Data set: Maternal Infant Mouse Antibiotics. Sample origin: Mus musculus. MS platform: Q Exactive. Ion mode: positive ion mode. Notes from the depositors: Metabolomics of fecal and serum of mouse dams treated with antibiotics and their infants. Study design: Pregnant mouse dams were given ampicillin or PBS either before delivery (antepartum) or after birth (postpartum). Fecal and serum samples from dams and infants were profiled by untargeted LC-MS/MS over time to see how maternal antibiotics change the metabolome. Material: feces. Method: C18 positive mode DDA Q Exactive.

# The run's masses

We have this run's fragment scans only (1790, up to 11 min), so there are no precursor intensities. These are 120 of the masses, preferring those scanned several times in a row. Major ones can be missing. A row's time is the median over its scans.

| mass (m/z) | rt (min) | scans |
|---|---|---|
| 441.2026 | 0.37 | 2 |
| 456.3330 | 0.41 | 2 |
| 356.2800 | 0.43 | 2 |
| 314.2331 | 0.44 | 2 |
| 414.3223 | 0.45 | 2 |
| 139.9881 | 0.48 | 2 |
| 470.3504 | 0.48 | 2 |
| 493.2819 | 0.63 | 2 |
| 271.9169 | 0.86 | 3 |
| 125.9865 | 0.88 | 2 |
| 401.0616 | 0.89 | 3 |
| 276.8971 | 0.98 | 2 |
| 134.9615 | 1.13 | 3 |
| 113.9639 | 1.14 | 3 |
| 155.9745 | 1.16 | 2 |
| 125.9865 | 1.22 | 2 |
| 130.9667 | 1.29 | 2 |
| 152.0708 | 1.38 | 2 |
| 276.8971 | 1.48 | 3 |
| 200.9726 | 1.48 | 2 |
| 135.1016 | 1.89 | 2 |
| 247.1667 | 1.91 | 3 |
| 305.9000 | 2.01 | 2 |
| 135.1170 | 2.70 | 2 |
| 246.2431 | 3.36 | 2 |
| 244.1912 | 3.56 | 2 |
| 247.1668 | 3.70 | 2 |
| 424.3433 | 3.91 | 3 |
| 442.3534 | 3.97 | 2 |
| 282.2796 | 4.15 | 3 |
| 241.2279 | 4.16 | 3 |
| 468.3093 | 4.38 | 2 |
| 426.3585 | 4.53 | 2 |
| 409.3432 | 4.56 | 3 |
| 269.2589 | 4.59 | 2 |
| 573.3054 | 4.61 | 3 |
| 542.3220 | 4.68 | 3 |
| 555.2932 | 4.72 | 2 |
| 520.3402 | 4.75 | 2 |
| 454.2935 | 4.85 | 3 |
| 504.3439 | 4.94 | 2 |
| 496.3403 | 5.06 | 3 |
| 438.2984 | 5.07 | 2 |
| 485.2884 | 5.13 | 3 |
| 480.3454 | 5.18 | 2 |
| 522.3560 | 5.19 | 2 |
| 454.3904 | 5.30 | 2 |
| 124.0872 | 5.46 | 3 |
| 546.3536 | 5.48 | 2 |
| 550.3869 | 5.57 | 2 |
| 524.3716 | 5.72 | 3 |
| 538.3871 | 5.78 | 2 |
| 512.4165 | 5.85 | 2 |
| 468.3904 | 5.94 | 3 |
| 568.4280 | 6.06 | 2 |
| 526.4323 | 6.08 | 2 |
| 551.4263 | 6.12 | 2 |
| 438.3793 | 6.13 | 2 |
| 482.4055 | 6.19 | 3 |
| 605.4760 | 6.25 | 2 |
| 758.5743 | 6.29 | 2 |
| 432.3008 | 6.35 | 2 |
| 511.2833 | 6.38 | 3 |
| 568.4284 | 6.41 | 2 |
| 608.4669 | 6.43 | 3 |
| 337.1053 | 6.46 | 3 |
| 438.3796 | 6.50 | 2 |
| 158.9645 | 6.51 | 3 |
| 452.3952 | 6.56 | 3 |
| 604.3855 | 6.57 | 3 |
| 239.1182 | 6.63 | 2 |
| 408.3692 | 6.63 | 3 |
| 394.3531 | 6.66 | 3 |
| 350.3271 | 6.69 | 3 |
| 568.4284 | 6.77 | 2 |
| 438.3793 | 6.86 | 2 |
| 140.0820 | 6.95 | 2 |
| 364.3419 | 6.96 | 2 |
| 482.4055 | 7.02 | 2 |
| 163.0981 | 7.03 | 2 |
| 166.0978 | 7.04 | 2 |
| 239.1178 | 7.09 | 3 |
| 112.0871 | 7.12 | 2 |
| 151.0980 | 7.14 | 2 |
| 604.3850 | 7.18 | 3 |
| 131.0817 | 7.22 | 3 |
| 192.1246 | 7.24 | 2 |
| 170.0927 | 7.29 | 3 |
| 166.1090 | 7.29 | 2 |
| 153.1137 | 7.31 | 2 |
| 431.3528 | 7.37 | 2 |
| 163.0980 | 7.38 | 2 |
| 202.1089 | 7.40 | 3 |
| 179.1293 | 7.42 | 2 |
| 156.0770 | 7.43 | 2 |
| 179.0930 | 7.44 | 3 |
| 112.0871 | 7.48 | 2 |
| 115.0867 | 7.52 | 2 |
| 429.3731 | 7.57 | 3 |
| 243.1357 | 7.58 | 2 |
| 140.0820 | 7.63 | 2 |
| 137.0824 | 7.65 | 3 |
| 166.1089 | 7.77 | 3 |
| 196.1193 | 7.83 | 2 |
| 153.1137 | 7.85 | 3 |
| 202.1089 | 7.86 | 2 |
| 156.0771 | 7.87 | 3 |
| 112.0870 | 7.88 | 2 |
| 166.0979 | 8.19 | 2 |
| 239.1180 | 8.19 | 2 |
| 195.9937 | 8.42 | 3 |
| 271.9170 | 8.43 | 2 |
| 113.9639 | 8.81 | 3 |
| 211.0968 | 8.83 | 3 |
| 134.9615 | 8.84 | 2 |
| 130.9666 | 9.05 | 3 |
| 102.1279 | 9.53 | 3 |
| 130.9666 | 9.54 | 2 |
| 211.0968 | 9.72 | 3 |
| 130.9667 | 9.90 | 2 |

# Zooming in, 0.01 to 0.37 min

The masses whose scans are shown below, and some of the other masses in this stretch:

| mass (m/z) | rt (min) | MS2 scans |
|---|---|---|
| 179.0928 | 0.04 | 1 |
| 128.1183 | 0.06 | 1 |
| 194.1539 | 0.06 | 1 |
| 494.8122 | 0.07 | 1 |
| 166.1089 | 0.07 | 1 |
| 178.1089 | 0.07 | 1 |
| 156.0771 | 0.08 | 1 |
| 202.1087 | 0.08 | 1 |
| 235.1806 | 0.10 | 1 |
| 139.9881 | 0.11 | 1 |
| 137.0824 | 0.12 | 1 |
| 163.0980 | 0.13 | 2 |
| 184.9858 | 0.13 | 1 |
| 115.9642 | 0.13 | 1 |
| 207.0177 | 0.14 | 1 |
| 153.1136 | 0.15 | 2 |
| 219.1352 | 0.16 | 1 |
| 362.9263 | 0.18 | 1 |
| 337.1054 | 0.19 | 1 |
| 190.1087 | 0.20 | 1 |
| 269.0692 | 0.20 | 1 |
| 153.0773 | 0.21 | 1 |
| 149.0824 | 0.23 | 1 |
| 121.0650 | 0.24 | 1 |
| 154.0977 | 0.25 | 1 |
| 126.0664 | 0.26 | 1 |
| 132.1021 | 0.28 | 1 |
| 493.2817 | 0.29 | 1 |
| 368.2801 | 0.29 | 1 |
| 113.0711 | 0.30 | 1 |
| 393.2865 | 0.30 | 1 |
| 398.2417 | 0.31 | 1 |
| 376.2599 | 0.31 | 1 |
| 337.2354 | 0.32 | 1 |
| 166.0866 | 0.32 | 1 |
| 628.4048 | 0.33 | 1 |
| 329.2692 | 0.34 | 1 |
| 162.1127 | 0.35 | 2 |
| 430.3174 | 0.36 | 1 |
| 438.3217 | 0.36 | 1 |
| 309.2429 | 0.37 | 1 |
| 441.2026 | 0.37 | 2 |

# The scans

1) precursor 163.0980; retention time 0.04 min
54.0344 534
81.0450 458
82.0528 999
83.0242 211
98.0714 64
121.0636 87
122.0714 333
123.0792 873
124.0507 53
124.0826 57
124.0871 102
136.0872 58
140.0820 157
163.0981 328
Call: The ion is C8H11N4+.
Fragment ions: m/z 163.0981 precursor; m/z 136.0872 C7H10N3+ loss of HCN; m/z 124.0871 C6H10N3+ loss of C2HN; m/z 123.0792 C6H9N3+•; m/z 122.0714 C6H8N3+ loss of C2H3N; m/z 98.0714 C4H8N3+ loss of C4H3N; m/z 81.0450 C4H5N2+ loss of C4H6N2; m/z 54.0344 C3H4N+

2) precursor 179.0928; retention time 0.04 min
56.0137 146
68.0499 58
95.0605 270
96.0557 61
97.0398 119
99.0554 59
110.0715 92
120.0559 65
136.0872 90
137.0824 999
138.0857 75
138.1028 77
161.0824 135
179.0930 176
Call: The ion is C8H11N4O+.
Fragment ions: m/z 179.0930 precursor; m/z 161.0824 C8H9N4+ loss of H2O; m/z 137.0824 C6H9N4+ loss of C2H2O; m/z 136.0872 C7H10N3+ loss of HNCO; m/z 120.0559 C6H6N3+ loss of C2H5NO; m/z 110.0715 C5H8N3+ loss of C3H3NO; m/z 99.0554 C4H7N2O+ loss of C4H4N2; m/z 97.0398 C4H5N2O+ loss of C4H6N2; m/z 96.0557 C4H6N3+ loss of C4H5NO; m/z 95.0605 C5H7N2+ loss of C3H4N2O; m/z 68.0499 C4H6N+; m/z 56.0137 C2H2NO+

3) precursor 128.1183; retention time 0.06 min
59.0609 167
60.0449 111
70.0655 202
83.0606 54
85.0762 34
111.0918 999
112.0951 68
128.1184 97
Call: The ion is C6H14N3+.
Fragment ions: m/z 128.1184 precursor; m/z 111.0918 C6H11N2+ loss of NH3; m/z 83.0606 C4H7N2+ loss of C2H7N; m/z 70.0655 C4H8N+ loss of C2H6N2; m/z 59.0609 C2H7N2+ loss of C4H7N
Ranked candidates for C6H13N3 [M+H]+: 2-(2-methyl-4,5-dihydroimidazol-1-yl)ethanamine, CC1=NCCN1CCN: 0.10; not listed: 0.90

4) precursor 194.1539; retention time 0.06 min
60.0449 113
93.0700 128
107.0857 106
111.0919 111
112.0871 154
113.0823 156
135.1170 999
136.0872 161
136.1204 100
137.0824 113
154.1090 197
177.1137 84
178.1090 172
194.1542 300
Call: Likely formula C12H19NO ([M+H]+, ion C12H20NO+).
Fragment ions: m/z 194.1542 precursor; m/z 135.1170 C10H15+ loss of C2H5NO; m/z 107.0857 C8H11+ loss of C4H9NO; m/z 93.0700 C7H9+; m/z 60.0449 C2H6NO+

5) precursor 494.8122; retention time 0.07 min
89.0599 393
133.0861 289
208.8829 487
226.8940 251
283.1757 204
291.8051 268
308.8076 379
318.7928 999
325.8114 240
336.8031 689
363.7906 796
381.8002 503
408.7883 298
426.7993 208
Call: Reads as inorganic or metal-containing ion.

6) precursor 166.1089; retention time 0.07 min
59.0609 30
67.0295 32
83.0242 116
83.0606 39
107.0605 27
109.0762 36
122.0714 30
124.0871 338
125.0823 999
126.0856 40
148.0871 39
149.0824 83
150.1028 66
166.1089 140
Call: The ion is C7H12N5+.
Fragment ions: m/z 166.1089 precursor; m/z 149.0824 C7H9N4+ loss of NH3; m/z 125.0823 C5H9N4+ loss of C2H3N; m/z 124.0871 C6H10N3+ loss of CH2N2

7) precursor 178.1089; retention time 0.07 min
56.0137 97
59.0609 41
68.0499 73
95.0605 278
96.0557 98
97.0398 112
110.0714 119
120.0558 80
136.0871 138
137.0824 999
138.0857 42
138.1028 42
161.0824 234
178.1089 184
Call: The ion is C8H12N5+.
Fragment ions: m/z 178.1089 precursor; m/z 161.0824 C8H9N4+ loss of NH3; m/z 138.1028 C7H12N3+ loss of CN2; m/z 137.0824 C6H9N4+ loss of C2H3N; m/z 136.0871 C7H10N3+ loss of CH2N2; m/z 120.0558 C6H6N3+ loss of C2H6N2; m/z 110.0714 C5H8N3+ loss of C3H4N2; m/z 96.0557 C4H6N3+ loss of C4H6N2; m/z 95.0605 C5H7N2+ loss of C3H5N3; m/z 68.0499 C4H6N+; m/z 59.0609 C2H7N2+

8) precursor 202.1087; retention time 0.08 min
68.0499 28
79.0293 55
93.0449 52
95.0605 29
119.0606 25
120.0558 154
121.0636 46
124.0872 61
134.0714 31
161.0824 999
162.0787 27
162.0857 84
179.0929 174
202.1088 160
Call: The ion is C10H12N5+.
Fragment ions: m/z 202.1088 precursor; m/z 161.0824 C8H9N4+ loss of C2H3N; m/z 124.0872 C6H10N3+ loss of C4H2N2; m/z 120.0558 C6H6N3+ loss of C4H6N2; m/z 93.0449 C5H5N2+; m/z 79.0293 C4H3N2+

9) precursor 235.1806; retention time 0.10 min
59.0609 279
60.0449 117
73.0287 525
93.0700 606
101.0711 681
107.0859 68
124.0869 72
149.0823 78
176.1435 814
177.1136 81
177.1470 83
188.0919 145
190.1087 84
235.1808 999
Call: Ion formula probably C14H23N2O+.
Fragment ions: m/z 235.1808 precursor; m/z 176.1435 C12H18N+ loss of C2H5NO; m/z 107.0859 C8H11+; m/z 101.0711 C4H9N2O+; m/z 93.0700 C7H9+; m/z 60.0449 C2H6NO+; m/z 59.0609 C2H7N2+

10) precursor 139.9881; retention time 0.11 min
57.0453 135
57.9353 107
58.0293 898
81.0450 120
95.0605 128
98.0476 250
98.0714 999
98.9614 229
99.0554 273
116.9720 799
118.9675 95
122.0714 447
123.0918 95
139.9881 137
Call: No formula scored well. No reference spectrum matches.

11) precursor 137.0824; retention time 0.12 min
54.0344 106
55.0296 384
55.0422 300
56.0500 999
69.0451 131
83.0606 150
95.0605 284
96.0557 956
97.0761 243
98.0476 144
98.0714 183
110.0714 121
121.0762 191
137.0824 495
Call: The ion is C6H9N4+.
Fragment ions: m/z 137.0824 precursor; m/z 110.0714 C5H8N3+ loss of HCN; m/z 98.0714 C4H8N3+ loss of C2HN; m/z 97.0761 C5H9N2+ loss of CN2; m/z 96.0557 C4H6N3+ loss of C2H3N; m/z 95.0605 C5H7N2+ loss of CH2N2; m/z 83.0606 C4H7N2+ loss of C2H2N2; m/z 69.0451 C3H5N2+ loss of C3H4N2; m/z 56.0500 C3H6N+ loss of C3H3N3; m/z 55.0296 C2H3N2+ loss of C4H6N2; m/z 54.0344 C3H4N+ loss of C3H5N3

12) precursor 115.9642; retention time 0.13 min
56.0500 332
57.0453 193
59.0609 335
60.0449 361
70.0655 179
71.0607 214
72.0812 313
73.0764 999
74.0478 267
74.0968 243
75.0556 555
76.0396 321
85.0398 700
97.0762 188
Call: No formula scored well. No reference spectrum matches.

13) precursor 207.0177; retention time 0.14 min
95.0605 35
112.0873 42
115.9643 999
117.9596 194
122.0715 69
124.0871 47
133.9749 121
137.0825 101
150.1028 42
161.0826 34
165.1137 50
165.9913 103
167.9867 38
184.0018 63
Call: No formula scored well. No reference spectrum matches.

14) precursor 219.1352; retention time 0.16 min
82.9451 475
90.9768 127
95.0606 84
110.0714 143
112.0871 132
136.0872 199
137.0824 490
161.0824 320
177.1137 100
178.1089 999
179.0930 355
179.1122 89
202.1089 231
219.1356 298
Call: The ion is C10H15N6+. Another ion of the same compound would help confirm this.
Fragment ions: m/z 219.1356 precursor; m/z 202.1089 C10H12N5+ loss of NH3; m/z 178.1089 C8H12N5+ loss of C2H3N; m/z 161.0824 C8H9N4+ loss of C2H6N2; m/z 137.0824 C6H9N4+ loss of C4H6N2; m/z 136.0872 C7H10N3+ loss of C3H5N3; m/z 112.0871 C5H10N3+; m/z 110.0714 C5H8N3+; m/z 95.0606 C5H7N2+

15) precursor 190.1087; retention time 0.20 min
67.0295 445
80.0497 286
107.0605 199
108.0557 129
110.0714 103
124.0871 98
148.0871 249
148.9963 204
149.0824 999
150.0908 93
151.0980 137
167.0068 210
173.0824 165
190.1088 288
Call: The ion is C9H12N5+.
Fragment ions: m/z 190.1088 precursor; m/z 173.0824 C9H9N4+ loss of NH3; m/z 151.0980 C7H11N4+ loss of C2HN; m/z 149.0824 C7H9N4+ loss of C2H3N; m/z 148.0871 C8H10N3+ loss of CH2N2; m/z 124.0871 C6H10N3+ loss of C3H2N2; m/z 110.0714 C5H8N3+ loss of C4H4N2; m/z 108.0557 C5H6N3+ loss of C4H6N2; m/z 107.0605 C6H7N2+ loss of C3H5N3; m/z 80.0497 C5H6N+; m/z 67.0295 C3H3N2+

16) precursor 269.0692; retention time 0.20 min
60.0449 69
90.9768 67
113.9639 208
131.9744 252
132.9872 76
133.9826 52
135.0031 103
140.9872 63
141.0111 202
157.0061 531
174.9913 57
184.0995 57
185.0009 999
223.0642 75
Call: Probably not a sample metabolite as such: calcium adduct ion, CaC9H18O5Na+.

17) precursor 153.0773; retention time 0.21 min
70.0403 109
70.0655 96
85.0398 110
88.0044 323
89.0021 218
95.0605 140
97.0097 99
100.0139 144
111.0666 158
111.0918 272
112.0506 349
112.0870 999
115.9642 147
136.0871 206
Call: Ion formula probably C6H9N4O+. This spectrum alone may not be enough to confirm it. Some main peaks are unassigned, so the spectrum may be mixed.

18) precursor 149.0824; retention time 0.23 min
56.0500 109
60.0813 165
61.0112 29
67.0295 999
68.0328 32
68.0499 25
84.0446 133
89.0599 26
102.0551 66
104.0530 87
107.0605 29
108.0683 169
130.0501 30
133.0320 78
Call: The ion is C7H9N4+.
Fragment ions: m/z 108.0683 C6H8N2+•; m/z 67.0295 C3H3N2+ loss of C4H6N2; m/z 56.0500 C3H6N+ loss of C4H3N3

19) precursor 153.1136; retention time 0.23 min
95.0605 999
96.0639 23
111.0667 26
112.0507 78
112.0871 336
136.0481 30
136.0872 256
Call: The ion is C7H13N4+.
Fragment ions: m/z 136.0872 C7H10N3+ loss of NH3; m/z 112.0871 C5H10N3+ loss of C2H3N; m/z 95.0605 C5H7N2+ loss of C2H6N2

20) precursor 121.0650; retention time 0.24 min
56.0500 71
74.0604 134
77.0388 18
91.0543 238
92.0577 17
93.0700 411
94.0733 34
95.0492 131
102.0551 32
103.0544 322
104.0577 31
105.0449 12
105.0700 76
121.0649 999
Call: The ion is C8H9O+.
Fragment ions: m/z 121.0649 precursor; m/z 103.0544 C8H7+ loss of H2O; m/z 95.0492 C6H7O+ loss of C2H2; m/z 93.0700 C7H9+ loss of CO; m/z 91.0543 C7H7+ loss of CH2O; m/z 77.0388 C6H5+ loss of C2H4O

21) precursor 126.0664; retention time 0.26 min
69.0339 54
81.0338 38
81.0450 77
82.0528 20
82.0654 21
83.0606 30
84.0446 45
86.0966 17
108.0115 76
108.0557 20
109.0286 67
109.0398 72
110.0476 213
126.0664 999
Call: Likely formula C5H7N3O ([M+H]+, ion C5H8N3O+).
Fragment ions: m/z 126.0664 precursor; m/z 110.0476 C5H6N2O+•; m/z 109.0398 C5H5N2O+ loss of NH3; m/z 108.0557 C5H6N3+ loss of H2O; m/z 84.0446 C4H6NO+ loss of CH2N2; m/z 83.0606 C4H7N2+ loss of HNCO; m/z 81.0450 C4H5N2+ loss of CH3NO; m/z 69.0339 C4H5O+ loss of CH3N3
Ranked candidates for C5H7N3O [M+H]+: 5-methylcytosine, Cc1cnc(=O)[nH]c1N: 0.36; not listed: 0.64

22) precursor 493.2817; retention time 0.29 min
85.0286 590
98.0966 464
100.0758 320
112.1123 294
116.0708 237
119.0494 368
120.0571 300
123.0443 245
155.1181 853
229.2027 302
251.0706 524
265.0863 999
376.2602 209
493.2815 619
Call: Ion formula probably C28H37N4O4+. Likely class: 2-arylbenzofuran flavonoids.
Fragment ions: m/z 493.2815 precursor; m/z 265.0863 C17H13O3+; m/z 251.0706 C16H11O3+; m/z 229.2027 C11H25N4O+; m/z 155.1181 C8H15N2O+; m/z 123.0443 C7H7O2+; m/z 120.0571 C8H8O+•; m/z 119.0494 C8H7O+; m/z 116.0708 C5H10NO2+; m/z 112.1123 C7H14N+; m/z 100.0758 C5H10NO+; m/z 98.0966 C6H12N+; m/z 85.0286 C4H5O2+
Ranked candidates for C28H36N4O4 [M+H]+: O=C1C2c3cc(ccc3OC2c2ccc(O)cc2)C2CC(O)=NCCCN1CCCCNCCCN2: 0.43; not listed: 0.57

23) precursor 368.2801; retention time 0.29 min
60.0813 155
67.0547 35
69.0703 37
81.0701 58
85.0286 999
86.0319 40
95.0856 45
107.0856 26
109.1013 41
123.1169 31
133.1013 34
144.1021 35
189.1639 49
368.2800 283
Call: Level 3: CAR 14:2 | C21H37NO4 | [M+H]+.
Fragment ions: m/z 368.2800 precursor; m/z 189.1639 C14H21+; m/z 109.1013 C8H13+; m/z 95.0856 C7H11+; m/z 85.0286 C4H5O2+; m/z 81.0701 C6H9+; m/z 60.0813 C3H10N+

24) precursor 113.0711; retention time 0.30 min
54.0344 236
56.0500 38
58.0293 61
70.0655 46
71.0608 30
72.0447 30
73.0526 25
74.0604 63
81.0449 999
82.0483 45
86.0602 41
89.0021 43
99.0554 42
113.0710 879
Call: The ion is C5H9N2O+.
Fragment ions: m/z 113.0710 precursor; m/z 99.0554 C4H7N2O+ loss of CH2; m/z 86.0602 C4H8NO+ loss of HCN; m/z 81.0449 C4H5N2+ loss of CH4O; m/z 74.0604 C3H8NO+ loss of C2HN; m/z 70.0655 C4H8N+ loss of HNCO; m/z 58.0293 C2H4NO+ loss of C3H5N; m/z 54.0344 C3H4N+ loss of C2H5NO

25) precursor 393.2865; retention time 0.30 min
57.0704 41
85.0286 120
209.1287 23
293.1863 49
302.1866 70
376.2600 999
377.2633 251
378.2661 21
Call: Ion formula probably C21H37N4O3+. Likely class: Benzene and substituted derivatives.
Fragment ions: m/z 376.2600 C21H34N3O3+ loss of NH3; m/z 293.1863 C16H25N2O3+; m/z 85.0286 C4H5O2+; m/z 57.0704 C4H9+
Ranked candidates for C21H33N3O3 [M+NH4]+: CC(C)(C)C(=O)Nc1cc(NC(=O)C(C)(C)C)cc(NC(=O)C(C)(C)C)c1: 0.33; not listed: 0.67

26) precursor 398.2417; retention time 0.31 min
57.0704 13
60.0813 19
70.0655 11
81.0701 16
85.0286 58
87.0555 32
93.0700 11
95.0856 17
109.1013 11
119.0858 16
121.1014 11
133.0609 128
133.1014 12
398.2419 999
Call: [M+Na]+ of C21H33N3O3; best candidate, uncertain: CC(C)(C)C(=O)Nc1cc(NC(=O)C(C)(C)C)cc(NC(=O)C(C)(C)C)c1. Another ion of the same compound would help confirm this.
Fragment ions: m/z 398.2419 precursor; m/z 133.1014 C10H13+; m/z 133.0609 C4H9N2O3+; m/z 121.1014 C9H13+; m/z 119.0858 C9H11+; m/z 109.1013 C8H13+; m/z 95.0856 C7H11+; m/z 93.0700 C7H9+; m/z 87.0555 C3H7N2O+; m/z 85.0286 C4H5O2+; m/z 81.0701 C6H9+; m/z 70.0655 C4H8N+; m/z 60.0813 C3H10N+; m/z 57.0704 C4H9+

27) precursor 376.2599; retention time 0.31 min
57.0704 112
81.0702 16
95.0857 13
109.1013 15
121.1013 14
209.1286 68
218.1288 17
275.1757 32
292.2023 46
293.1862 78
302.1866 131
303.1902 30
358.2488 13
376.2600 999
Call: Comes out with scan 26, and the two masses fit one molecule, C21H33N3O3, as [M+Na]+ there and [M+H]+ here. So this ion is probably C21H34N3O3+.
Fragment ions: m/z 376.2600 precursor; m/z 358.2488 C21H32N3O2+ loss of H2O; m/z 302.1866 C17H24N3O2+ loss of C4H10O; m/z 293.1862 C16H25N2O3+ loss of C5H9N; m/z 292.2023 C16H26N3O2+ loss of C5H8O; m/z 275.1757 C16H23N2O2+; m/z 218.1288 C12H16N3O+; m/z 209.1286 C11H17N2O2+; m/z 121.1013 C9H13+; m/z 109.1013 C8H13+; m/z 95.0857 C7H11+; m/z 81.0702 C6H9+; m/z 57.0704 C4H9+

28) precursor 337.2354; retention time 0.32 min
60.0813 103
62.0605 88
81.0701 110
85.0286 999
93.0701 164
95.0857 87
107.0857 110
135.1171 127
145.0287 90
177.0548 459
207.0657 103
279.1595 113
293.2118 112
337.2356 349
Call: Ion formula probably C18H34NaO4+. This spectrum alone may not be enough to confirm it.
Fragment ions: m/z 337.2356 precursor; m/z 135.1171 C10H15+; m/z 107.0857 C8H11+; m/z 95.0857 C7H11+; m/z 93.0701 C7H9+; m/z 85.0286 C4H5O2+; m/z 81.0701 C6H9+

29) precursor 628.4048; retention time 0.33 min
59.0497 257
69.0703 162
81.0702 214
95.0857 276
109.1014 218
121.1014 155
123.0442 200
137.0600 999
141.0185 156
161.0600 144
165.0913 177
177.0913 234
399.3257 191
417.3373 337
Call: Low-mass fragments fit 165.0913 C10H13O2+, 141.0185 C6H5O4+, 137.0600 C8H9O2+, 123.0442 C7H7O2+, 121.1014 C9H13+, 109.1014 C8H13+, 95.0857 C7H11+, 81.0702 C6H9+, 69.0703 C5H9+, 59.0497 C3H7O+. Ranked ion formulas (unconfirmed): C33H58NO10+ 0.23. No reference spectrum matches.

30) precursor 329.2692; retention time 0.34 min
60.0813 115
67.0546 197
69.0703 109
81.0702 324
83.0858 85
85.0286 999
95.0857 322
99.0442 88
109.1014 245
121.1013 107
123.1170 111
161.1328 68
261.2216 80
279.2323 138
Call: Likely formula C19H36O4 ([M+H]+, ion C19H37O4+).
Fragment ions: m/z 279.2323 C18H31O2+; m/z 261.2216 C18H29O+; m/z 161.1328 C12H17+; m/z 123.1170 C9H15+; m/z 121.1013 C9H13+; m/z 109.1014 C8H13+; m/z 99.0442 C5H7O2+; m/z 95.0857 C7H11+; m/z 85.0286 C4H5O2+; m/z 83.0858 C6H11+; m/z 81.0702 C6H9+; m/z 69.0703 C5H9+; m/z 67.0546 C5H7+

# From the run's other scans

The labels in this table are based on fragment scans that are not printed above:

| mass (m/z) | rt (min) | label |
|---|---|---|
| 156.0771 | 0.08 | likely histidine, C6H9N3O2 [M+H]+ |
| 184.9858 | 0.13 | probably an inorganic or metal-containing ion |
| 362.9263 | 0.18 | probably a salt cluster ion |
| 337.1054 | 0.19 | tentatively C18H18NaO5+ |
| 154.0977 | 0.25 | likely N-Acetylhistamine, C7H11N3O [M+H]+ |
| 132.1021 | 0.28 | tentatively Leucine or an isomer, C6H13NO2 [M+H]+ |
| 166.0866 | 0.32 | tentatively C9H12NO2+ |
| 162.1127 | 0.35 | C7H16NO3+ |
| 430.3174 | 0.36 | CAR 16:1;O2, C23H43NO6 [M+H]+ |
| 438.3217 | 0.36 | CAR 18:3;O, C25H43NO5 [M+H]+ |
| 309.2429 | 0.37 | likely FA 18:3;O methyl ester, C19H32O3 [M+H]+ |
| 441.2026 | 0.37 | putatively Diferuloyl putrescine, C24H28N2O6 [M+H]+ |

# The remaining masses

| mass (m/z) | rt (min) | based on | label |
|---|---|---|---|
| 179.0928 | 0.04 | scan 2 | C8H11N4O+ |
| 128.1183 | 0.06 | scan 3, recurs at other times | C6H14N3+ (perhaps background, or a peak's tail) |
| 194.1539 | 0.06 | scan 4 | probably C12H19NO [M+H]+ |
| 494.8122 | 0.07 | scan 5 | probably an inorganic or metal-containing ion |
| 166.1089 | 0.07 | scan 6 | C7H12N5+ |
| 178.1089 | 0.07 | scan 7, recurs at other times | C8H12N5+ (perhaps background, or a peak's tail) |
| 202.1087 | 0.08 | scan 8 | C10H12N5+ |
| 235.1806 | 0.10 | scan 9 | tentatively C14H23N2O+ |
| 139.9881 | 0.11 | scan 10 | unknown |
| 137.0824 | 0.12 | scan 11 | C6H9N4+ |
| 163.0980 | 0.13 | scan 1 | C8H11N4+ |
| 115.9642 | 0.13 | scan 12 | unknown |
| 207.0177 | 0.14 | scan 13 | unknown |
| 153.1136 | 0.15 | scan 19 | C7H13N4+ |
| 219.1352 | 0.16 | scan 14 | probably C10H15N6+ |
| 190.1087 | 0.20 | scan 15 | C9H12N5+ |
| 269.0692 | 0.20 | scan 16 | probably a calcium adduct ion |
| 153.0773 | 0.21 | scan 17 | tentatively C6H9N4O+ (the spectrum may be mixed) |
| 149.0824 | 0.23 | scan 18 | C7H9N4+ |
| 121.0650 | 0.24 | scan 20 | C8H9O+ |
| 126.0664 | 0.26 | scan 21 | probably C5H7N3O [M+H]+ |
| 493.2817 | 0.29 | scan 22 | tentatively C28H37N4O4+ |
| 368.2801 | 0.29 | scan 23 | CAR 14:2, C21H37NO4 [M+H]+ |
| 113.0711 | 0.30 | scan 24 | C5H9N2O+ |
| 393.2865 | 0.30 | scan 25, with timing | probably [M+NH4]+ of the molecule that gives 398.2417 (C21H33N3O3), usually a lab contaminant |
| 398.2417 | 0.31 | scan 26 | tentatively CC(C)(C)C(=O)Nc1cc(NC(=O)C(C)(C)C)cc(NC(=O)C(C)(C)C)c1, C21H33N3O3 [M+Na]+, usually a lab contaminant |
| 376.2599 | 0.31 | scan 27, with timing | probably [M+H]+ of the molecule that gives 398.2417 (C21H33N3O3), usually a lab contaminant |
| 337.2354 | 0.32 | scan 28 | tentatively C18H34NaO4+ |
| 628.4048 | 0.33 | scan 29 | unknown |
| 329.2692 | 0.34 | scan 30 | probably C19H36O4 [M+H]+ |

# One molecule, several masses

- At 0.31 min, 3 masses probably come from one molecule, tentatively CC(C)(C)C(=O)Nc1cc(NC(=O)C(C)(C)C)cc(NC(=O)C(C)(C)C)c1 (C21H33N3O3), usually a lab contaminant: 398.2417 [M+Na]+, 376.2599 [M+H]+ and 393.2865 [M+NH4]+.